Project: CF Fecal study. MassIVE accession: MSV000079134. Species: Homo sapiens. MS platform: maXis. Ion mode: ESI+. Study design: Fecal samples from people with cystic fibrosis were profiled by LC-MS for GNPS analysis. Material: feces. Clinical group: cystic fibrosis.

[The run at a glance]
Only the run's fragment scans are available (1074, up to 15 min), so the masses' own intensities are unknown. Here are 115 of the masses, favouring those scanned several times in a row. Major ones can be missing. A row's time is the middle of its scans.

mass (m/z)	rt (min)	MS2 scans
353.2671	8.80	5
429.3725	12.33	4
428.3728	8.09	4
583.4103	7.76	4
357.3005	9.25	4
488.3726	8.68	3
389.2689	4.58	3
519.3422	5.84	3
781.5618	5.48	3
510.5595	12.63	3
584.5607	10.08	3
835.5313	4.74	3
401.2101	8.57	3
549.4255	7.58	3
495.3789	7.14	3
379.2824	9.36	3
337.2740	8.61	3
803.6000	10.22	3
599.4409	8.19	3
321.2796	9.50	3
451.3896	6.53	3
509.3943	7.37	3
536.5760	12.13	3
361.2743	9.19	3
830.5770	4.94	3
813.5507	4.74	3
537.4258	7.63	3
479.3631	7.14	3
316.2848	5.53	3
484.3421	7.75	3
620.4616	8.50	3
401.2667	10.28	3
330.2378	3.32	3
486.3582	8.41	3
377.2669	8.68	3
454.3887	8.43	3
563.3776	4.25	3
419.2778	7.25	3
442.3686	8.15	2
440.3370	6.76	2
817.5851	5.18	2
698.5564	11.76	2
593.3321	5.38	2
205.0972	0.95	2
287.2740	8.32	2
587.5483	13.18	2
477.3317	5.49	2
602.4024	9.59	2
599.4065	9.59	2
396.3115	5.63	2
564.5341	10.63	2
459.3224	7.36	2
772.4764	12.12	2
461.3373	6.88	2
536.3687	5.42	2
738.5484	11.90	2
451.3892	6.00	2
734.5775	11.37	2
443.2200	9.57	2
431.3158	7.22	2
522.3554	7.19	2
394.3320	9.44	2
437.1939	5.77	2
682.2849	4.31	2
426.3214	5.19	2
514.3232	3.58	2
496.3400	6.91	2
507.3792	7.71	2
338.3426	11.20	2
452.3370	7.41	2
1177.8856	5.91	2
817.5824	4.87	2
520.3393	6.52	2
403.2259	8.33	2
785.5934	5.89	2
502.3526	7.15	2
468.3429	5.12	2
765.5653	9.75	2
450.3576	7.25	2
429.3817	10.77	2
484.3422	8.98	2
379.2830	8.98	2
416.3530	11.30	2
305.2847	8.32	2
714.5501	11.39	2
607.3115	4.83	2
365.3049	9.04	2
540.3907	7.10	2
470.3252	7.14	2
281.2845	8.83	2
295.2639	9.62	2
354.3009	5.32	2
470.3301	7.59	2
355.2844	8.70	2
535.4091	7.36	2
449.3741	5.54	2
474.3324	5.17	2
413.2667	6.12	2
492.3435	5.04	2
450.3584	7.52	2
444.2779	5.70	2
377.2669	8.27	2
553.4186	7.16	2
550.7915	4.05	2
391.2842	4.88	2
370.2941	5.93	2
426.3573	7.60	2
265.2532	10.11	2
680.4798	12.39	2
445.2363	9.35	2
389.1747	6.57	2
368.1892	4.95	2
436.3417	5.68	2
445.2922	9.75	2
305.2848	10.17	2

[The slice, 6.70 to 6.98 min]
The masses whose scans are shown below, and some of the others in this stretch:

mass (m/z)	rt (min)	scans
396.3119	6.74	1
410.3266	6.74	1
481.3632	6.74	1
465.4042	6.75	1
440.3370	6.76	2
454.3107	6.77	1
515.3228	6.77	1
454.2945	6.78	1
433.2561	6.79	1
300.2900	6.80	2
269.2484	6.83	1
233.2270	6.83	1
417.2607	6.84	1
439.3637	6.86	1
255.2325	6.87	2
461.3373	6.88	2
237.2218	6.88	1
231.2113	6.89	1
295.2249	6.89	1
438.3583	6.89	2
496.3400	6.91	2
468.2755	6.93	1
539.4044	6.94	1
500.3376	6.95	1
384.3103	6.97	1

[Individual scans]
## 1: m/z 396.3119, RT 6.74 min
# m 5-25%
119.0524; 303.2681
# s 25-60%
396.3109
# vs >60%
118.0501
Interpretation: Ion formula probably C23H42NO4+. This scan alone may not settle the call.
Fragment ions:
118.0501: C4H8NO3+
303.2681: C21H35O+ (loss of C2H7NO3)
396.3109: C23H42NO4+ (precursor)

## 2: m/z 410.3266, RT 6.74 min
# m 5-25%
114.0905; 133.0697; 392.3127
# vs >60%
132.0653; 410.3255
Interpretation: Ion formula probably C24H44NO4+. Class: Carboxylic acids and derivatives.
Fragment ions:
114.0905: C6H12NO+
132.0653: C5H10NO3+
410.3255: C24H44NO4+ (precursor)

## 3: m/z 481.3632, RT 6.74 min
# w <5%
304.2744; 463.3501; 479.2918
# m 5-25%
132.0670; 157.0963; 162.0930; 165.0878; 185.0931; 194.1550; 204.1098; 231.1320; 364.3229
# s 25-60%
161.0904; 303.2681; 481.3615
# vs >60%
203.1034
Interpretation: Ion formula C27H49N2O5+; adduct and structure open. Another ion of the same compound would help confirm this.
Fragment ions:
157.0963: C7H13N2O2+
165.0878: C5H13N2O4+
203.1034: C8H15N2O4+
303.2681: C21H35O+
481.3615: C27H49N2O5+ (precursor)

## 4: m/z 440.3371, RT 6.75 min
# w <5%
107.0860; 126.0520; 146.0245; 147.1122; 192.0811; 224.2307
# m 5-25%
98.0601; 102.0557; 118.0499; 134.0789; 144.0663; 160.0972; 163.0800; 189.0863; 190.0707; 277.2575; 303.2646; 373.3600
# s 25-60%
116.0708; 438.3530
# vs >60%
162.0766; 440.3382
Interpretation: Tentatively the lipid FA 19:1 amide of aminoadipate (C25H45NO5, [M+H]+).
Fragment ions:
98.0601: C5H8NO+
102.0557: C4H8NO2+
107.0860: C8H11+
116.0708: C5H10NO2+
118.0499: C4H8NO3+
144.0663: C6H10NO3+
160.0972: C7H14NO3+
162.0766: C6H12NO4+
190.0707: C7H12NO5+
440.3382: C25H46NO5+ (precursor)

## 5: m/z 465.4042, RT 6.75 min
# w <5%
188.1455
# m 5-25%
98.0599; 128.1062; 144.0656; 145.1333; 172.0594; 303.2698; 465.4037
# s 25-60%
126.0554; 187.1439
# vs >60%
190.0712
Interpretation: By mass alone: 144.0656 C6H10NO3+, 126.0554 C6H8NO2+, 98.0599 C5H8NO+. No confident formula. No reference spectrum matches.

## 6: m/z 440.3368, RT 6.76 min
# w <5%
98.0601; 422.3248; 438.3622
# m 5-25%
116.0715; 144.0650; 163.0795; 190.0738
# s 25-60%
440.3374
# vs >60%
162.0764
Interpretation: Candidate ion formulas, none certain: C25H46NO5+, score 0.91. If right, neutral C25H45NO5, [M+H]+. Assuming C25H46NO5+: peaks explained: 422.3248 C25H44NO4+, 162.0764 C6H12NO4+, 144.0650 C6H10NO3+, 116.0715 C5H10NO2+, 98.0601 C5H8NO+. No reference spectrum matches.

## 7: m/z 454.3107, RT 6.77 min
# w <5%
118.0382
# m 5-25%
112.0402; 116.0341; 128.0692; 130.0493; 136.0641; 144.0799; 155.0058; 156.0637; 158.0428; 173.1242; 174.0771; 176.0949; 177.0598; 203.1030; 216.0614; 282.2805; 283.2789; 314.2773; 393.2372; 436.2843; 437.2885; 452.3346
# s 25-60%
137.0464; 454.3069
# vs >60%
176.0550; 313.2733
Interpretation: By mass alone: 144.0799 C10H10N+, 130.0493 C5H8NO3+, 116.0341 C4H6NO3+. No confident formula. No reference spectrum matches.

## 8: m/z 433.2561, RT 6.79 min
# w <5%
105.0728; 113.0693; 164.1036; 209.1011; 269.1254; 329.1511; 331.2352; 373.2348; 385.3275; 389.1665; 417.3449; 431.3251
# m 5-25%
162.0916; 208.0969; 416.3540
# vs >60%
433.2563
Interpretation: Ion formula probably C23H38NaO6+. This scan alone may not settle the call.

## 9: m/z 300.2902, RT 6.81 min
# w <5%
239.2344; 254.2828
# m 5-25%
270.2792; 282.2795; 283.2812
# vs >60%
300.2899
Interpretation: C18H38NO2+; most likely C18H37NO2 as [M+H]+. No structure assigned.
Fragment ions:
270.2792: C17H36NO+ (loss of CH2O)
282.2795: C18H36NO+ (loss of H2O)
300.2899: C18H38NO2+ (precursor)

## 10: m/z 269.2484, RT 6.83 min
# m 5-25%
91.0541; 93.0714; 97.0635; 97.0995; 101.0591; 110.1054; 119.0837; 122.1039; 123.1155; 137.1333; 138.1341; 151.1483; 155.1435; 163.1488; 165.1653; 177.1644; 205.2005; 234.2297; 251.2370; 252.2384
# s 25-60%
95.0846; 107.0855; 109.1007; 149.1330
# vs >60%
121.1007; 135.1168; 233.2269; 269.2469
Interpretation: Ion formula C17H33O2+; adduct and structure open.
Fragment ions:
91.0541: C7H7+
95.0846: C7H11+
101.0591: C5H9O2+
107.0855: C8H11+
109.1007: C8H13+
121.1007: C9H13+
135.1168: C10H15+
137.1333: C10H17+
151.1483: C11H19+
155.1435: C10H19O+
233.2269: C17H29+ (loss of 2 H2O)
251.2370: C17H31O+ (loss of H2O)
269.2469: C17H33O2+ (precursor)

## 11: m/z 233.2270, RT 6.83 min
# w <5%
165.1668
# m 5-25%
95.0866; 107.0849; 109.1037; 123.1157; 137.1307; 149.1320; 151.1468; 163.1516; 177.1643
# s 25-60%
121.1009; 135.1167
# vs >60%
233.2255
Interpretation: Ion formula C17H29+; adduct and structure open.
Candidates for C17H30O [M+H-H2O]+, with the chance of each:
heptadeca-7,9,12-trien-6-ol, CCCCC=CCC=CC=CC(O)CCCCC, p=0.13
C=CCCCCCC(O)C=CC=CCCCCC (in silico), p=0.04
other, p=0.83
Fragment ions:
107.0849: C8H11+
121.1009: C9H13+
135.1167: C10H15+ (loss of C7H14)
149.1320: C11H17+ (loss of C6H12)
177.1643: C13H21+ (loss of C4H8)
233.2255: C17H29+ (precursor)

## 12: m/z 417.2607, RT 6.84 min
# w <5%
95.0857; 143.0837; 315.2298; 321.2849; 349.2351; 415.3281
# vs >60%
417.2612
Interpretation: Ion formula probably C23H38NaO5+.
Fragment ions:
95.0857: C7H11+
315.2298: C19H32NaO2+
349.2351: C19H34NaO4+ (loss of C4H4O)
417.2612: C23H38NaO5+ (precursor)

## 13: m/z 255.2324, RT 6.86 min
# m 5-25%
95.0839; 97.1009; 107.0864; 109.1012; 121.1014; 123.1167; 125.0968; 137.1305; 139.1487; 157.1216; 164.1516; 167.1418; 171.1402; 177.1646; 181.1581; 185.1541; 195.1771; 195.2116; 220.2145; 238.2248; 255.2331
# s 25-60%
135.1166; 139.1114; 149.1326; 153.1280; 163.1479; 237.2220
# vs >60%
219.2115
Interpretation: Ion formula C16H31O2+; adduct and structure open.
Fragment ions:
97.1009: C7H13+
107.0864: C8H11+
109.1012: C8H13+
121.1014: C9H13+
123.1167: C9H15+
125.0968: C8H13O+
135.1166: C10H15+
139.1114: C9H15O+
139.1487: C10H19+
153.1280: C10H17O+
157.1216: C9H17O2+ (loss of C7H14)
177.1646: C13H21+
181.1581: C12H21O+ (loss of C4H10O)
185.1541: C11H21O2+ (loss of C5H10)
219.2115: C16H27+ (loss of 2 H2O)
237.2220: C16H29O+ (loss of H2O)
255.2331: C16H31O2+ (precursor)

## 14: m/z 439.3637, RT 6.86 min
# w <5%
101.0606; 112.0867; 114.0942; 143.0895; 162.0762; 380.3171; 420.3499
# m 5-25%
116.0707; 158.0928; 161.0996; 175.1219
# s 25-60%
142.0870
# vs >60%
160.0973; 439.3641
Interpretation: Tentatively the lipid FA 18:1 amide of arginine (C24H46N4O3, [M+H]+). This scan alone may not settle the call.
Fragment ions:
101.0606: C5H9O2+
112.0867: C5H10N3+
116.0707: C5H10NO2+
142.0870: C7H12NO2+
158.0928: C6H12N3O2+
160.0973: C7H14NO3+
175.1219: C11H15N2+
380.3171: C23H42NO3+ (loss of CH5N3)
439.3641: C24H47N4O3+ (precursor)

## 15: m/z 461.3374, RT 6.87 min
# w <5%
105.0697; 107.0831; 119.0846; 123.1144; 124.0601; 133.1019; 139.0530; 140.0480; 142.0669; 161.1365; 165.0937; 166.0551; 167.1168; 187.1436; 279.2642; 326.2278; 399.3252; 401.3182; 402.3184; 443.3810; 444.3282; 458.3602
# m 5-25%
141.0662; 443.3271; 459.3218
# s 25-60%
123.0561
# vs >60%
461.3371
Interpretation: Neutral losses: H2O to 443.3271. By mass alone: 133.1019 C10H13+, 119.0846 C9H11+, 105.0697 C8H9+. No confident formula. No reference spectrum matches.

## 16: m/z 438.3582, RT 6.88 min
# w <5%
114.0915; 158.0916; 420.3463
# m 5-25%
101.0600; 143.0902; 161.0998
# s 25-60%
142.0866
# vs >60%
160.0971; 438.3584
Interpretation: C26H48NO4+; most likely C26H47NO4 as [M+H]+. No structure assigned.
Fragment ions:
101.0600: C5H9O2+
114.0915: C6H12NO+
142.0866: C7H12NO2+
160.0971: C7H14NO3+
420.3463: C26H46NO3+ (loss of H2O)
438.3584: C26H48NO4+ (precursor)

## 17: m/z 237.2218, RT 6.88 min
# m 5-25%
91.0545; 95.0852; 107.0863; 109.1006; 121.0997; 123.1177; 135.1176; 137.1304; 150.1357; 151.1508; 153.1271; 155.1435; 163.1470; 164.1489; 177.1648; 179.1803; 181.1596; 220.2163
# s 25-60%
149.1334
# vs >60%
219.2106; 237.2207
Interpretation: Ion formula C16H29O+; adduct and structure open. Another ion of the same compound would help confirm this.
Fragment ions:
91.0545: C7H7+
95.0852: C7H11+
107.0863: C8H11+
109.1006: C8H13+
123.1177: C9H15+
135.1176: C10H15+
149.1334: C11H17+ (loss of C5H12O)
153.1271: C10H17O+ (loss of C6H12)
155.1435: C10H19O+ (loss of C6H10)
179.1803: C13H23+ (loss of C3H6O)
219.2106: C16H27+ (loss of H2O)
237.2207: C16H29O+ (precursor)

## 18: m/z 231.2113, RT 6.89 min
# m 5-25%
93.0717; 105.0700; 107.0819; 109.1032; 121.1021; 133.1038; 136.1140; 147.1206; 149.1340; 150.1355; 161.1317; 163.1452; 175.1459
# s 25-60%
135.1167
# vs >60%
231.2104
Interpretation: Ion formula probably C17H27+. The call may need more than this one scan.

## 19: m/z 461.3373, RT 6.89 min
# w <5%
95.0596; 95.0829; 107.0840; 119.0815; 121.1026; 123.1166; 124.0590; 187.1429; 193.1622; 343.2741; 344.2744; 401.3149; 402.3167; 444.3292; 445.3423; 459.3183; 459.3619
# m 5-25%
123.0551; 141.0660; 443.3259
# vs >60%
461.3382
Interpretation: Ion formula C27H45N2O4+; adduct and structure open.
Fragment ions:
95.0596: C5H7N2+
119.0815: C4H11N2O2+
123.0551: C6H7N2O+
123.1166: C9H15+
141.0660: C6H9N2O2+
343.2741: C22H35N2O+
401.3149: C25H41N2O2+ (loss of C2H4O2)
443.3259: C27H43N2O3+ (loss of H2O)
461.3382: C27H45N2O4+ (precursor)

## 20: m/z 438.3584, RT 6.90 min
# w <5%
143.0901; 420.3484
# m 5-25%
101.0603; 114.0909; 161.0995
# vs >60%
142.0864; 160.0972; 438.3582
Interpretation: C26H48NO4+; most likely C26H47NO4 as [M+H]+. No structure assigned.
Fragment ions:
101.0603: C5H9O2+
114.0909: C6H12NO+
142.0864: C7H12NO2+
160.0972: C7H14NO3+
420.3484: C26H46NO3+ (loss of H2O)
438.3582: C26H48NO4+ (precursor)

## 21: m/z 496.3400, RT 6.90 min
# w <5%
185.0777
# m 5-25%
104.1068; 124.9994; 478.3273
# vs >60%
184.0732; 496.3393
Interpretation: lysophosphatidylcholine; LPC 16:0; C24H50NO7P; [M+H]+. The spectrum gives chain length, not branching or attachment site.
Fragment ions:
104.1068: C5H14NO+
124.9994: C2H6O4P+
184.0732: C5H15NO4P+
478.3273: C24H49NO6P+ (loss of H2O)
496.3393: C24H51NO7P+ (precursor)

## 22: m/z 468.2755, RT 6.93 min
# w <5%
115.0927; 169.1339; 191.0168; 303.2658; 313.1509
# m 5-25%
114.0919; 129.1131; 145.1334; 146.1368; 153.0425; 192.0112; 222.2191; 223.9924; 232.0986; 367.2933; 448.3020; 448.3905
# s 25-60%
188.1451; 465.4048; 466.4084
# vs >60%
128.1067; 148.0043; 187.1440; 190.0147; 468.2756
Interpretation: By mass alone: 145.1334 C7H17N2O+, 129.1131 C5H13N4+, 114.0919 C6H12NO+. No confident formula. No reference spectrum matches.

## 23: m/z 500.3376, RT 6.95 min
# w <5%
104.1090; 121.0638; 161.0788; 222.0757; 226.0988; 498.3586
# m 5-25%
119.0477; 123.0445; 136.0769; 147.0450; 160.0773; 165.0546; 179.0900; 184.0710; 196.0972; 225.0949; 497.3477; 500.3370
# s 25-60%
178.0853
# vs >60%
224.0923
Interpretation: Ion formula probably C30H46NO5+.
Fragment ions:
121.0638: C8H9O+
123.0445: C7H7O2+
165.0546: C9H9O3+
178.0853: C10H12NO2+
196.0972: C10H14NO3+
222.0757: C11H12NO4+
224.0923: C11H14NO4+
500.3370: C30H46NO5+ (precursor)

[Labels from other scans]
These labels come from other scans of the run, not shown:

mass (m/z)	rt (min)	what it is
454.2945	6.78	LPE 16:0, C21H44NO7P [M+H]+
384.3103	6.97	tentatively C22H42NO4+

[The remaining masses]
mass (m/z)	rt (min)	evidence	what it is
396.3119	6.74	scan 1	tentatively C23H42NO4+
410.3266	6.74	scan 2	tentatively C24H44NO4+
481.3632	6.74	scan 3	probably C27H49N2O5+
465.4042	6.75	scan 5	unassigned
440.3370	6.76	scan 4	tentatively FA 19:1 amide of aminoadipate, C25H45NO5 [M+H]+
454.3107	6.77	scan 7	unassigned
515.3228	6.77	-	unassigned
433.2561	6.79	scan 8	tentatively C23H38NaO6+
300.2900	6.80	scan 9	probably C18H37NO2 [M+H]+
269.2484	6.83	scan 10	C17H33O2+
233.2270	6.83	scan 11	C17H29+
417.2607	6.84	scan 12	tentatively C23H38NaO5+
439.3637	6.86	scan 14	tentatively FA 18:1 amide of arginine, C24H46N4O3 [M+H]+
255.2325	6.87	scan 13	C16H31O2+
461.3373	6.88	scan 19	C27H45N2O4+
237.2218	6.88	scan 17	probably C16H29O+
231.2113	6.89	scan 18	tentatively C17H27+
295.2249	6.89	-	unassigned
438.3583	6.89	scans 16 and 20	probably C26H47NO4 [M+H]+
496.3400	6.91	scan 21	LPC 16:0, C24H50NO7P [M+H]+
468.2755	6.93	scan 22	unassigned
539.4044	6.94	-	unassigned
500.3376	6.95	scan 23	tentatively C30H46NO5+